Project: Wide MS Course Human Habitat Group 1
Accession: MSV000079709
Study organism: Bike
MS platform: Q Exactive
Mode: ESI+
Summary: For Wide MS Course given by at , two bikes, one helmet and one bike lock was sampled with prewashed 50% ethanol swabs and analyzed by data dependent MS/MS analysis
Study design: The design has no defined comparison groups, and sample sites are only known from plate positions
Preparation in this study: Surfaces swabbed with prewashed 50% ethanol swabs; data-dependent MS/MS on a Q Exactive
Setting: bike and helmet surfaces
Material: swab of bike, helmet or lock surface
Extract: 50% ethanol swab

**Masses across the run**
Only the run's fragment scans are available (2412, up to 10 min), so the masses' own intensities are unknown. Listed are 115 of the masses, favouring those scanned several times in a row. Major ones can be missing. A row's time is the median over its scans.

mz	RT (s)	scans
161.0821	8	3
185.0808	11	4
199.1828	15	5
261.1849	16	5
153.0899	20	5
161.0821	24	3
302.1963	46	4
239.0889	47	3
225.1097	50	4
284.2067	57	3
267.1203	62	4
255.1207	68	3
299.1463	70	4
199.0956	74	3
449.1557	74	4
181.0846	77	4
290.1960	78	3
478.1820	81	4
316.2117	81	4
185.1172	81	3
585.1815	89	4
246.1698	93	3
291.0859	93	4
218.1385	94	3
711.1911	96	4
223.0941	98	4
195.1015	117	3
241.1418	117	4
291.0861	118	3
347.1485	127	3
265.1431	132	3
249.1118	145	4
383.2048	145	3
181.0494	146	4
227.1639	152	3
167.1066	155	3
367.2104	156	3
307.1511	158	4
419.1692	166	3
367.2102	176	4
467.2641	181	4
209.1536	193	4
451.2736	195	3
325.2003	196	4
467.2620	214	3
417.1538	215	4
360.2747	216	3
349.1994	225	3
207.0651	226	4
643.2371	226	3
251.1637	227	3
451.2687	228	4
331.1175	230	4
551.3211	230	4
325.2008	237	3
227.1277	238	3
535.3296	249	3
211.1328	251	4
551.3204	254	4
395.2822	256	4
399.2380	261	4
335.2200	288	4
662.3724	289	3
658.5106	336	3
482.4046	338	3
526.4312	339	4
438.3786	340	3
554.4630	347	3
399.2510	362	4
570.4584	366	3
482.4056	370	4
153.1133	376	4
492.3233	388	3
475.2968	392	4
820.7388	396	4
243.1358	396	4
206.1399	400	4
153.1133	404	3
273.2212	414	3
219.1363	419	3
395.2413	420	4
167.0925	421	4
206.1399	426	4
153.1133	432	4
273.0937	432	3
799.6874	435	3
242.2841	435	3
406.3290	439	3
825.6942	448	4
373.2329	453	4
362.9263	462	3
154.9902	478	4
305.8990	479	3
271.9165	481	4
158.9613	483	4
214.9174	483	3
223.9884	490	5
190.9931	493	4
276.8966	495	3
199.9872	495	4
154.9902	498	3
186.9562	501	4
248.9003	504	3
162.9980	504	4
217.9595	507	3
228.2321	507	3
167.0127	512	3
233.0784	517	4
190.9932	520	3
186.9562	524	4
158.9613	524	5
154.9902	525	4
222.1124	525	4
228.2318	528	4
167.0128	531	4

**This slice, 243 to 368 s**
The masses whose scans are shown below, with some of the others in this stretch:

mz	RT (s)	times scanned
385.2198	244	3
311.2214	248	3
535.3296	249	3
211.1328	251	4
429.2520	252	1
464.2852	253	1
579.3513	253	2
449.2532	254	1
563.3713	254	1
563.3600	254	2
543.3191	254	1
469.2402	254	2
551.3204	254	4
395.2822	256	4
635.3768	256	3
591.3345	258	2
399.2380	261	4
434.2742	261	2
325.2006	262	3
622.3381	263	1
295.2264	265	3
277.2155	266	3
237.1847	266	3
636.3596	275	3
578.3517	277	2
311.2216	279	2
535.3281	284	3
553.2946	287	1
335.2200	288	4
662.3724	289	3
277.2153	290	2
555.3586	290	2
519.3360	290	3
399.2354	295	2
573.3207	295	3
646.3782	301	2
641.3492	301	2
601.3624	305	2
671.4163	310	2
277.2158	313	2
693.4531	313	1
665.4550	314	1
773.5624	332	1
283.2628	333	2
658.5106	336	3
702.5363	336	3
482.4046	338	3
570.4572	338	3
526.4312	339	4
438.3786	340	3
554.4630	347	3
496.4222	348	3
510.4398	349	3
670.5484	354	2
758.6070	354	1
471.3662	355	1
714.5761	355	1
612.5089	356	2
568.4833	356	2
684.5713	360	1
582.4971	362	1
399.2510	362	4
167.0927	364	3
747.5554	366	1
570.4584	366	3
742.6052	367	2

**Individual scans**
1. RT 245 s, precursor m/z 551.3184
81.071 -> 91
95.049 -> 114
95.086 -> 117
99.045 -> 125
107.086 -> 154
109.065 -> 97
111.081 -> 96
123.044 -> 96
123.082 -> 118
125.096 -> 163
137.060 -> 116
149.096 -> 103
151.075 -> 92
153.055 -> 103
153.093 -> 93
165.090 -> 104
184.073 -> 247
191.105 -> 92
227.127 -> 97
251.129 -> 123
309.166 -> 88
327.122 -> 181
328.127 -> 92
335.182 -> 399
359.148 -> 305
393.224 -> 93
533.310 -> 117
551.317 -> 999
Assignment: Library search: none. Formula: undetermined. Losses from the precursor: H2O to 533.310. Low-mass fragments fit 153.055 C8H9O3+, 123.044 C7H7O2+, 111.081 C7H11O+, 109.065 C7H9O+, 107.086 C8H11+, 99.045 C5H7O2+, 95.086 C7H11+, 95.049 C6H7O+.

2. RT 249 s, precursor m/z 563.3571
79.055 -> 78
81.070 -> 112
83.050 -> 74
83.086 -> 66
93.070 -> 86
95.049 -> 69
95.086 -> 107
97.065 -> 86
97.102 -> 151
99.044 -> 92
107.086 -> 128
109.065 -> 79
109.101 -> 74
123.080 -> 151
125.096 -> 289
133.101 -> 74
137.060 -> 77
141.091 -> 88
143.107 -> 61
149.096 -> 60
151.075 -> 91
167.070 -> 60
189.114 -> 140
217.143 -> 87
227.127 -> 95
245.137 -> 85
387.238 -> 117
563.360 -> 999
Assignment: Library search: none. Candidate ion formulas, none certain: C32H51O8+ 0.88. Assuming C32H51O8+: peaks explained: 387.238 C20H35O7+, 245.137 C12H21O5+, 227.127 C12H19O4+, 217.143 C11H21O4+, 167.070 C9H11O3+, 151.075 C9H11O2+, 143.107 C8H15O2+, 141.091 C8H13O2+, 137.060 C8H9O2+, 133.101 C10H13+, 109.101 C8H13+, 109.065 C7H9O+, 107.086 C8H11+, 99.044 C5H7O2+, 97.102 C7H13+, 97.065 C6H9O+, 95.086 C7H11+, 95.049 C6H7O+, 93.070 C7H9+, 83.086 C6H11+, 83.050 C5H7O+, 81.070 C6H9+, 79.055 C6H7+.

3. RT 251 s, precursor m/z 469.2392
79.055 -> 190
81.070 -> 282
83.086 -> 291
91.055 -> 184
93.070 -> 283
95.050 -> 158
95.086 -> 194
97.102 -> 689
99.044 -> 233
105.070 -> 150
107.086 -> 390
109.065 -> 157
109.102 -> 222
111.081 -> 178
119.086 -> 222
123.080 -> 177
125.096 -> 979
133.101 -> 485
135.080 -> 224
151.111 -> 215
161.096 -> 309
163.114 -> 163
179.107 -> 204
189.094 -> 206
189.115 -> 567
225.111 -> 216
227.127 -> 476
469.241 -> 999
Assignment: Tentative composition C22H38NaO9+.
Peak formulas, by exact mass: 79.055: C6H7+ | 81.070: C6H9+ | 83.086: C6H11+ | 91.055: C7H7+ | 93.070: C7H9+ | 95.050: C6H7O+ | 95.086: C7H11+ | 97.102: C7H13+ | 99.044: C5H7O2+ | 105.070: C8H9+ | 107.086: C8H11+ | 109.065: C7H9O+ | 109.102: C8H13+ | 111.081: C7H11O+ | 119.086: C9H11+ | 133.101: C10H13+ | 151.111: C10H15O+ | 161.096: C11H13O+ | 179.107: C11H15O2+ | 225.111: C12H17O4+ | 227.127: C12H19O4+ | 469.241: C22H38NaO9+ (precursor)

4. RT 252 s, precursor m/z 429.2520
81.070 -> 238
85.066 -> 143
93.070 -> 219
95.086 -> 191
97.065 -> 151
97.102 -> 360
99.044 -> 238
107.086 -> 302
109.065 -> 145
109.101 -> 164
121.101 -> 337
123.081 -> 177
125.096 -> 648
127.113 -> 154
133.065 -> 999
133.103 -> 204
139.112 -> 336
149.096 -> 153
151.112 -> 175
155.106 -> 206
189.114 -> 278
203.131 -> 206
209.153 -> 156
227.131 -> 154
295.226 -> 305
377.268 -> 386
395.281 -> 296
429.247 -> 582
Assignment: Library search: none. Formula: undetermined. Low-mass fragments fit 155.106 C9H15O2+, 151.112 C10H15O+, 139.112 C9H15O+, 109.101 C8H13+, 109.065 C7H9O+, 107.086 C8H11+, 99.044 C5H7O2+, 97.102 C7H13+, 97.065 C6H9O+, 95.086 C7H11+, 93.070 C7H9+, 81.070 C6H9+.

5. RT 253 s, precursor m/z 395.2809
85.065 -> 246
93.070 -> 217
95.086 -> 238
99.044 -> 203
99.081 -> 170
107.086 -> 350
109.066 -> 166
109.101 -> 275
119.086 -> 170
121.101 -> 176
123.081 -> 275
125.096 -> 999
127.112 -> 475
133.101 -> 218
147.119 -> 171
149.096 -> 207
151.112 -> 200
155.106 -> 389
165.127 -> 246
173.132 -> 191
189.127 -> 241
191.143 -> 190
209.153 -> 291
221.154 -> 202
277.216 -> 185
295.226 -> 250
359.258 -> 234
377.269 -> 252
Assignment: Tentative composition C23H39O5+. A better scan would help confirm this.
Peak formulas, by exact mass: 85.065: C5H9O+ | 93.070: C7H9+ | 95.086: C7H11+ | 99.044: C5H7O2+ | 99.081: C6H11O+ | 107.086: C8H11+ | 109.101: C8H13+ | 119.086: C9H11+ | 127.112: C8H15O+ | 133.101: C10H13+ | 151.112: C10H15O+ | 155.106: C9H15O2+ | 165.127: C11H17O+ | 173.132: C13H17+ | 189.127: C13H17O+ | 191.143: C13H19O+ | 209.153: C13H21O2+ (loss of C10H18O3) | 221.154: C14H21O2+ (loss of C9H18O3) | 277.216: C18H29O2+ (loss of C5H10O3) | 295.226: C18H31O3+ (loss of C5H8O2) | 359.258: C23H35O3+ (loss of 2 H2O) | 377.269: C23H37O4+ (loss of H2O)

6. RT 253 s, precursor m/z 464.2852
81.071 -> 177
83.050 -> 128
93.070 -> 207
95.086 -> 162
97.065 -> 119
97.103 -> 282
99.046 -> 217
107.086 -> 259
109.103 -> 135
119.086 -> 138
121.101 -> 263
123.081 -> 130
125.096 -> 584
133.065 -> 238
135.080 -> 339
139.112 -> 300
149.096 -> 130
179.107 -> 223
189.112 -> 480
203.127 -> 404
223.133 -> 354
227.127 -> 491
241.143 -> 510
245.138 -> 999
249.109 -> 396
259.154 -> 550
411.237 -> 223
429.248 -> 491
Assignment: Tentative composition C22H42NO9+.
Peak formulas, by exact mass: 83.050: C5H7O+ | 93.070: C7H9+ | 95.086: C7H11+ | 97.065: C6H9O+ | 107.086: C8H11+ | 119.086: C9H11+ | 133.065: C9H9O+ | 139.112: C9H15O+ | 179.107: C11H15O2+ | 189.112: C9H17O4+ | 203.127: C10H19O4+ | 223.133: C13H19O3+ | 227.127: C12H19O4+ | 241.143: C13H21O4+ | 245.138: C12H21O5+ | 259.154: C13H23O5+ | 411.237: C22H35O7+ (loss of 2 H2O + NH3) | 429.248: C22H37O8+ (loss of H2O + NH3)

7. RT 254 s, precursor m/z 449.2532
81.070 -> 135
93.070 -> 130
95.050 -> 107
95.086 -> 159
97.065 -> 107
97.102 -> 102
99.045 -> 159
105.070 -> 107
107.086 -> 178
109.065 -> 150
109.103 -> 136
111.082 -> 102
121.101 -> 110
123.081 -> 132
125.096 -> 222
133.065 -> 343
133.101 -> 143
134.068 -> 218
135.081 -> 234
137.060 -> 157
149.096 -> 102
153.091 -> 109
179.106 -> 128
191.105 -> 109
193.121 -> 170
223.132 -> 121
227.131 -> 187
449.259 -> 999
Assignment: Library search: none. Formula: undetermined. Low-mass fragments fit 133.101 C10H13+, 109.065 C7H9O+, 107.086 C8H11+, 105.070 C8H9+, 99.045 C5H7O2+, 97.102 C7H13+, 97.065 C6H9O+, 95.086 C7H11+, 95.050 C6H7O+, 93.070 C7H9+, 81.070 C6H9+.

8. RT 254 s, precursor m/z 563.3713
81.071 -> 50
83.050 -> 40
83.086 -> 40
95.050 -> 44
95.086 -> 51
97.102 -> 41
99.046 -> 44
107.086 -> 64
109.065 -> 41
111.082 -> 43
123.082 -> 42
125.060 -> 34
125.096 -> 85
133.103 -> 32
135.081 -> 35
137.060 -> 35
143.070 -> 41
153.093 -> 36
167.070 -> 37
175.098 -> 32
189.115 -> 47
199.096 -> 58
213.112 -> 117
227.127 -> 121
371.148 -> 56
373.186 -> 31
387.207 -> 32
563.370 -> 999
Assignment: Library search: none. Formula: undetermined. Low-mass fragments fit 143.070 C7H11O3+, 125.060 C7H9O2+, 109.065 C7H9O+, 107.086 C8H11+, 97.102 C7H13+, 95.086 C7H11+, 95.050 C6H7O+, 83.086 C6H11+, 83.050 C5H7O+.

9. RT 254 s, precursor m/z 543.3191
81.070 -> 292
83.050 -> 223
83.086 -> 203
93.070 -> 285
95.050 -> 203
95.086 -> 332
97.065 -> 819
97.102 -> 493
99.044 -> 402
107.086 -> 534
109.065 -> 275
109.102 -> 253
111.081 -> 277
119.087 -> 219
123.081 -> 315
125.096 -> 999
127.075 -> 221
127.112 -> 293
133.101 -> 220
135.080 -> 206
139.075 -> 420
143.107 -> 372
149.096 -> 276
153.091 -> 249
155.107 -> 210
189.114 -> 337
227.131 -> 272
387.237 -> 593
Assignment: Tentative composition C28H47O10+.
Peak formulas, by exact mass: 81.070: C6H9+ | 83.050: C5H7O+ | 83.086: C6H11+ | 93.070: C7H9+ | 95.050: C6H7O+ | 95.086: C7H11+ | 97.065: C6H9O+ | 97.102: C7H13+ | 99.044: C5H7O2+ | 107.086: C8H11+ | 109.065: C7H9O+ | 109.102: C8H13+ | 111.081: C7H11O+ | 127.075: C7H11O2+ | 127.112: C8H15O+ | 133.101: C10H13+ | 139.075: C8H11O2+ | 143.107: C8H15O2+ | 153.091: C9H13O2+ | 155.107: C9H15O2+ | 387.237: C20H35O7+ (loss of C8H12O3)

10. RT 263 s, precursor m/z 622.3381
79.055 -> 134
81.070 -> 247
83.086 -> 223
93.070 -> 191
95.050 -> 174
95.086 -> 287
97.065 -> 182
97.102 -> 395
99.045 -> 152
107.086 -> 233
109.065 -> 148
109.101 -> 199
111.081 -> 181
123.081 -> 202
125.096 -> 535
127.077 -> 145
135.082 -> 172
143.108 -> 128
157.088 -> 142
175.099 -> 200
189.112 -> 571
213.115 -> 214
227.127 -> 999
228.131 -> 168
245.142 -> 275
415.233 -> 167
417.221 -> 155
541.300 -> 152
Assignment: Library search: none. Candidate ion formulas, none certain: C36H48NO8+ 0.35. Low-mass fragments fit 111.081 C7H11O+, 109.101 C8H13+, 109.065 C7H9O+, 107.086 C8H11+, 99.045 C5H7O2+, 97.102 C7H13+, 97.065 C6H9O+, 95.086 C7H11+, 95.050 C6H7O+, 93.070 C7H9+, 83.086 C6H11+, 81.070 C6H9+, 79.055 C6H7+.

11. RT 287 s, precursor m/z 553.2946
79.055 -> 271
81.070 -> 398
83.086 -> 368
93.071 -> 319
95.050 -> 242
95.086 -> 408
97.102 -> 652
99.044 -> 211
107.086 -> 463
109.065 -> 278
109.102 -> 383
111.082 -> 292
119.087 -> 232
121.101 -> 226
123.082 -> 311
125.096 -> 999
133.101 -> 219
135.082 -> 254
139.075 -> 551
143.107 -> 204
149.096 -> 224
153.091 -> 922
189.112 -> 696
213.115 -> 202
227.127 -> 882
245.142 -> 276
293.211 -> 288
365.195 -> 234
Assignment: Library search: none. Formula: undetermined. Low-mass fragments fit 143.107 C8H15O2+, 133.101 C10H13+, 109.102 C8H13+, 109.065 C7H9O+, 107.086 C8H11+, 99.044 C5H7O2+, 97.102 C7H13+, 95.086 C7H11+, 95.050 C6H7O+, 83.086 C6H11+, 81.070 C6H9+, 79.055 C6H7+.

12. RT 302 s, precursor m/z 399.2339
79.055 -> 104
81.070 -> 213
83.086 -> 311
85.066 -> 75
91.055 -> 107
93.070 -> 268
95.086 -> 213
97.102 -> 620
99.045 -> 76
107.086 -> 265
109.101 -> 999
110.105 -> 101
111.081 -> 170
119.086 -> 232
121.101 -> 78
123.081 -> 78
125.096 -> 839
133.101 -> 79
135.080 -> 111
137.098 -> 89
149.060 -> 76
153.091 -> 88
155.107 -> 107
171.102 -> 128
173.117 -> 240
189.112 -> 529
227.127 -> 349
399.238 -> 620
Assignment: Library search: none. Formula: undetermined. Low-mass fragments fit 173.117 C9H17O3+, 171.102 C9H15O3+, 155.107 C9H15O2+, 133.101 C10H13+, 119.086 C9H11+, 111.081 C7H11O+, 109.101 C8H13+, 107.086 C8H11+, 99.045 C5H7O2+, 97.102 C7H13+, 95.086 C7H11+, 93.070 C7H9+, 91.055 C7H7+, 83.086 C6H11+, 81.070 C6H9+, 79.055 C6H7+.

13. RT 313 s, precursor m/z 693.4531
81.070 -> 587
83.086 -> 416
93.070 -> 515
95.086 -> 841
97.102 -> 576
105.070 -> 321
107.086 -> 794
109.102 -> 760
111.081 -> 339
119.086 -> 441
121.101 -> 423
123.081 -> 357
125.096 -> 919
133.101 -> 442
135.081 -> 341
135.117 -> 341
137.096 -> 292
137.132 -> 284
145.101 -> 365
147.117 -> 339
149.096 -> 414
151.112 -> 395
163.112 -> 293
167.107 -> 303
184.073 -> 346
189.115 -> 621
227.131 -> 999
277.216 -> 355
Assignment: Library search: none. Candidate ion formulas, none certain: C34H65N2O12+ 0.10. Low-mass fragments fit 163.112 C11H15O+, 151.112 C10H15O+, 147.117 C11H15+, 145.101 C11H13+, 137.132 C10H17+, 137.096 C9H13O+, 135.117 C10H15+, 133.101 C10H13+, 119.086 C9H11+, 111.081 C7H11O+, 109.102 C8H13+, 107.086 C8H11+, 105.070 C8H9+, 97.102 C7H13+, 95.086 C7H11+, 93.070 C7H9+, 83.086 C6H11+, 81.070 C6H9+.

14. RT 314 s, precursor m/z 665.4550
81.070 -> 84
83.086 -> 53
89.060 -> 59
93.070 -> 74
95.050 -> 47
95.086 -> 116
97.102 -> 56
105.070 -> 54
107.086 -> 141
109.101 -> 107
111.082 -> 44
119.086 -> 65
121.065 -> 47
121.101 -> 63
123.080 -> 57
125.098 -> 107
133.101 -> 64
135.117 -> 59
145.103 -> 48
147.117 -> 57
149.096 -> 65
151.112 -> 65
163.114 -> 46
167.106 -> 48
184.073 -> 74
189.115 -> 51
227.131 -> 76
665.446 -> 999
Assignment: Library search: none. Formula: undetermined. Low-mass fragments fit 151.112 C10H15O+, 147.117 C11H15+, 135.117 C10H15+, 133.101 C10H13+, 121.065 C8H9O+, 119.086 C9H11+, 109.101 C8H13+, 107.086 C8H11+, 105.070 C8H9+, 97.102 C7H13+, 95.086 C7H11+, 95.050 C6H7O+, 93.070 C7H9+, 89.060 C4H9O2+, 83.086 C6H11+, 81.070 C6H9+. Possible markers: 89.060 (polyethylene glycol unit).

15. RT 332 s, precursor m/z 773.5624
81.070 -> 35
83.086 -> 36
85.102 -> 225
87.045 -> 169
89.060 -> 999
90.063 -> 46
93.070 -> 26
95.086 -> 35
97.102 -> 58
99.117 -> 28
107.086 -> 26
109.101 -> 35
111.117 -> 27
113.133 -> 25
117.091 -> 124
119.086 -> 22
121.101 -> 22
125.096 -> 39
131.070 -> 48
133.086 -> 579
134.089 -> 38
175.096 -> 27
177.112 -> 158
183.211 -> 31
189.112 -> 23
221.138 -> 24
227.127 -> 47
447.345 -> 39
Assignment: Tentative composition C39H81O14+. Another ion of the same compound would help confirm this.
Peak formulas, by exact mass: 85.102: C6H13+ | 87.045: C4H7O2+ | 89.060: C4H9O2+ | 97.102: C7H13+ | 117.091: C6H13O2+ | 131.070: C6H11O3+ | 133.086: C6H13O3+ | 177.112: C8H17O4+ | 227.127: C12H19O4+

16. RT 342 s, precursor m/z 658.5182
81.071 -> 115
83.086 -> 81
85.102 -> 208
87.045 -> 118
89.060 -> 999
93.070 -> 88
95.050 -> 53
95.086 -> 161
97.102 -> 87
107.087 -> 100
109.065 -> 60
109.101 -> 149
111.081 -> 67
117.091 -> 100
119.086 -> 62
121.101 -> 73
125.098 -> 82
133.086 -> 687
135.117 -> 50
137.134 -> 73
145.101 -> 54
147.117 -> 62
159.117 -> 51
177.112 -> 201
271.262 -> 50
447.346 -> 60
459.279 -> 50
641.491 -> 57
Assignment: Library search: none. Formula: undetermined. Low-mass fragments fit 159.117 C12H15+, 147.117 C11H15+, 145.101 C11H13+, 135.117 C10H15+, 133.086 C6H13O3+, 119.086 C9H11+, 117.091 C6H13O2+, 111.081 C7H11O+, 109.101 C8H13+, 109.065 C7H9O+, 97.102 C7H13+, 95.086 C7H11+, 95.050 C6H7O+, 93.070 C7H9+, 89.060 C4H9O2+, 87.045 C4H7O2+, 85.102 C6H13+, 83.086 C6H11+, 81.071 C6H9+. Possible markers: 133.086 (polyethylene glycol unit), 89.060 (polyethylene glycol unit).

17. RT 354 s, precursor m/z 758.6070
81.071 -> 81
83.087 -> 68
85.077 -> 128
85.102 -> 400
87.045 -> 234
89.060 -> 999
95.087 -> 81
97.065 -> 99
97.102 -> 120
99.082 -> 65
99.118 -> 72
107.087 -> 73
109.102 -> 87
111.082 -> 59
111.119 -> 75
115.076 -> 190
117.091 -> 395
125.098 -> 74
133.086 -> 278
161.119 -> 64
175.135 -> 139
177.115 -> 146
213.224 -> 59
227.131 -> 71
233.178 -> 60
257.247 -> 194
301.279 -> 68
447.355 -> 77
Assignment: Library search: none. Formula: undetermined. Low-mass fragments fit 133.086 C6H13O3+, 117.091 C6H13O2+, 115.076 C6H11O2+, 109.102 C8H13+, 97.102 C7H13+, 97.065 C6H9O+, 89.060 C4H9O2+, 87.045 C4H7O2+, 85.102 C6H13+, 85.077 C4H9N2+. Possible markers: 133.086 (polyethylene glycol unit), 89.060 (polyethylene glycol unit).

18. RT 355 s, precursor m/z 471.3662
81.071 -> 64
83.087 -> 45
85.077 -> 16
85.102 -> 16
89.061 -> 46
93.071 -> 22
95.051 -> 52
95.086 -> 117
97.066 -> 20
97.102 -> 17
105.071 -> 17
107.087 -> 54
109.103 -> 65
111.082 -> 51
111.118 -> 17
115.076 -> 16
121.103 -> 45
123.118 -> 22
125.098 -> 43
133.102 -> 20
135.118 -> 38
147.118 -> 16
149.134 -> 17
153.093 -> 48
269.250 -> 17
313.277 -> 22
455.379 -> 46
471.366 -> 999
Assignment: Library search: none. Formula: undetermined. Low-mass fragments fit 115.076 C6H11O2+, 95.086 C7H11+.

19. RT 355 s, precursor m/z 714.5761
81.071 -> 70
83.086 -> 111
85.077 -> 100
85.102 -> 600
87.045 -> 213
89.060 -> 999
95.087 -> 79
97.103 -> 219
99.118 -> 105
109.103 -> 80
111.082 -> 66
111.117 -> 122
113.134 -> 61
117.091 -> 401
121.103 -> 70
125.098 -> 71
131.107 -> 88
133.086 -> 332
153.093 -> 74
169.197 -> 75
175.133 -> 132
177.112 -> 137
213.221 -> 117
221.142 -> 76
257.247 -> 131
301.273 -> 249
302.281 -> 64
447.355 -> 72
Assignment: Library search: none. Formula: undetermined. Low-mass fragments fit 133.086 C6H13O3+, 131.107 C7H15O2+, 117.091 C6H13O2+, 111.117 C8H15+, 89.060 C4H9O2+, 87.045 C4H7O2+, 85.102 C6H13+, 85.077 C4H9N2+, 83.086 C6H11+. Possible markers: 133.086 (polyethylene glycol unit), 89.060 (polyethylene glycol unit).

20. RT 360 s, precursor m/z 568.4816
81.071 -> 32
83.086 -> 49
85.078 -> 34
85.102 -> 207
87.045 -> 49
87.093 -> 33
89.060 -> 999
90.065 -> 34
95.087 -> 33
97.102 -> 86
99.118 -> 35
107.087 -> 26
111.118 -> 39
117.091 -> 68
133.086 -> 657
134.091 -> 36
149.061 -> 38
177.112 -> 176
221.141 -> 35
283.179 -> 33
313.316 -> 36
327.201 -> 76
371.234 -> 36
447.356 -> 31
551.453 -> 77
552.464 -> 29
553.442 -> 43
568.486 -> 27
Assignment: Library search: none. Formula: undetermined. Low-mass fragments fit 133.086 C6H13O3+, 117.091 C6H13O2+, 97.102 C7H13+, 89.060 C4H9O2+, 85.102 C6H13+. Possible markers: 133.086 (polyethylene glycol unit), 89.060 (polyethylene glycol unit).

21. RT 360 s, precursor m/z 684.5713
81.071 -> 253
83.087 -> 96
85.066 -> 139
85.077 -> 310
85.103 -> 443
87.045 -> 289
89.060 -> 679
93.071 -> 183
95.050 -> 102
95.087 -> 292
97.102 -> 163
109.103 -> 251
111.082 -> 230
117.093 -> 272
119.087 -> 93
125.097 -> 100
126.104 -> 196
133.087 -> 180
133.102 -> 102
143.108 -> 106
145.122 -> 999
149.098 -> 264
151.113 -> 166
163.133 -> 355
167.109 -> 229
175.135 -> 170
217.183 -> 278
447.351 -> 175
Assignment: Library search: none. Formula: undetermined. Low-mass fragments fit 163.133 C8H19O3+, 145.122 C8H17O2+, 89.060 C4H9O2+. Possible markers: 89.060 (polyethylene glycol unit).

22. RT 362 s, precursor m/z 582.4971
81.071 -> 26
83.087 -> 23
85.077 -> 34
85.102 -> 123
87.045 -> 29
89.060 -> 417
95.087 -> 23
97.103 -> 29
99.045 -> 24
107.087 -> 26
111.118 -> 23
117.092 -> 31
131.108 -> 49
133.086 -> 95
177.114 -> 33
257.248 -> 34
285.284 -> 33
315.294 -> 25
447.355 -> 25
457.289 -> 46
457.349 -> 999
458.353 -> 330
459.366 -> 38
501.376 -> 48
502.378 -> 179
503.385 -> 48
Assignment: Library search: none. Formula: undetermined. Low-mass fragments fit 133.086 C6H13O3+, 89.060 C4H9O2+, 85.102 C6H13+. Possible markers: 89.060 (polyethylene glycol unit).

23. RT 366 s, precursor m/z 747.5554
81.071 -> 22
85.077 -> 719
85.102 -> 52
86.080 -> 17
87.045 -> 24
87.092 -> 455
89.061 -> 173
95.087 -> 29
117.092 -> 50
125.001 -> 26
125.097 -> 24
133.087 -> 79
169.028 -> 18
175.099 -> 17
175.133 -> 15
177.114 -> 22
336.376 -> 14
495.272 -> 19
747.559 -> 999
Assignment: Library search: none. Formula: undetermined. Low-mass fragments fit 87.092 C4H11N2+, 85.077 C4H9N2+.

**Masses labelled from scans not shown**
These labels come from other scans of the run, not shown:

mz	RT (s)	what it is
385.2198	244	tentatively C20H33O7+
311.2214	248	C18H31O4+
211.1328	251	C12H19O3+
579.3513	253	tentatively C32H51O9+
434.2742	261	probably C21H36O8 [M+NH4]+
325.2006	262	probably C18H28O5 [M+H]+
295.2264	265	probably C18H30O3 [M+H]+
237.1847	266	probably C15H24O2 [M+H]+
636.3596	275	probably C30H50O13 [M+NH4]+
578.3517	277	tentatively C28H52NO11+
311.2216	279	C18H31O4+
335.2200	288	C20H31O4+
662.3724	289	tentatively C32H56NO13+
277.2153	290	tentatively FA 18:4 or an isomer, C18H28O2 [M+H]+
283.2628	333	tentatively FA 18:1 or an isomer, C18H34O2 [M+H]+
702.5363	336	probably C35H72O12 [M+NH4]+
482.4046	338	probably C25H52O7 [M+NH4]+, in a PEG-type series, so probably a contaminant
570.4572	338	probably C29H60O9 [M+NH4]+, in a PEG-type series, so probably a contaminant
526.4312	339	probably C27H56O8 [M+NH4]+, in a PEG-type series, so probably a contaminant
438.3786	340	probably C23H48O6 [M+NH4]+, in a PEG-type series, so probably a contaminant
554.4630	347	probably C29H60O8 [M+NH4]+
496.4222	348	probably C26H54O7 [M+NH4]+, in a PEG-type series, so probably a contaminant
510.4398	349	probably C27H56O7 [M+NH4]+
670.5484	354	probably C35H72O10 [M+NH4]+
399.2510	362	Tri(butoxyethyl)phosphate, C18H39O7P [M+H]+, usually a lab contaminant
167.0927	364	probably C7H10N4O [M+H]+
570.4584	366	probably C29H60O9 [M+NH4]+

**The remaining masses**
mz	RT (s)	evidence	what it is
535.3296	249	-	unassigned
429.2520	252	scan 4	unassigned
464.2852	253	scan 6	tentatively C22H42NO9+
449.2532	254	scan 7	unassigned
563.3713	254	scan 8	unassigned
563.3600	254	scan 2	unassigned
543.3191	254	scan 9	tentatively C28H47O10+
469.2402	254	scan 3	tentatively C22H38NaO9+
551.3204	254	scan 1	unassigned
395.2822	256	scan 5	tentatively C23H39O5+
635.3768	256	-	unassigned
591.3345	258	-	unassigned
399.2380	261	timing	probably [M+H-H2O]+ of the molecule that gives 434.2742 (C21H36O8)
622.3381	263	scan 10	unassigned
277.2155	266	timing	probably [M+H-H2O]+ of the molecule that gives 295.2264 (C18H30O3)
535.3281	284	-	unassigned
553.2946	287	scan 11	unassigned
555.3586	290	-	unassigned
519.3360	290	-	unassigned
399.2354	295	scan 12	unassigned
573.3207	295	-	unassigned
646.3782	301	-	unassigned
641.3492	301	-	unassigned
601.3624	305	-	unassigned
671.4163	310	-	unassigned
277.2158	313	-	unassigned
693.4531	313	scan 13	unassigned
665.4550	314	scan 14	unassigned
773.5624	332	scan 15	tentatively C39H81O14+
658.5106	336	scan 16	unassigned
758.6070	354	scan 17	unassigned
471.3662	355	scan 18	unassigned
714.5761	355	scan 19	unassigned
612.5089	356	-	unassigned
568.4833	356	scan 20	unassigned
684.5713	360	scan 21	unassigned
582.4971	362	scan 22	unassigned
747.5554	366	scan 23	unassigned
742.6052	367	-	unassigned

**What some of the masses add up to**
- At 261 s, 2 masses probably come from one molecule, C21H36O8: 434.2742 [M+NH4]+ and 399.2380 [M+H-H2O]+.
- At 265 s, 2 masses probably come from one molecule, C18H30O3: 295.2264 [M+H]+ and 277.2155 [M+H-H2O]+.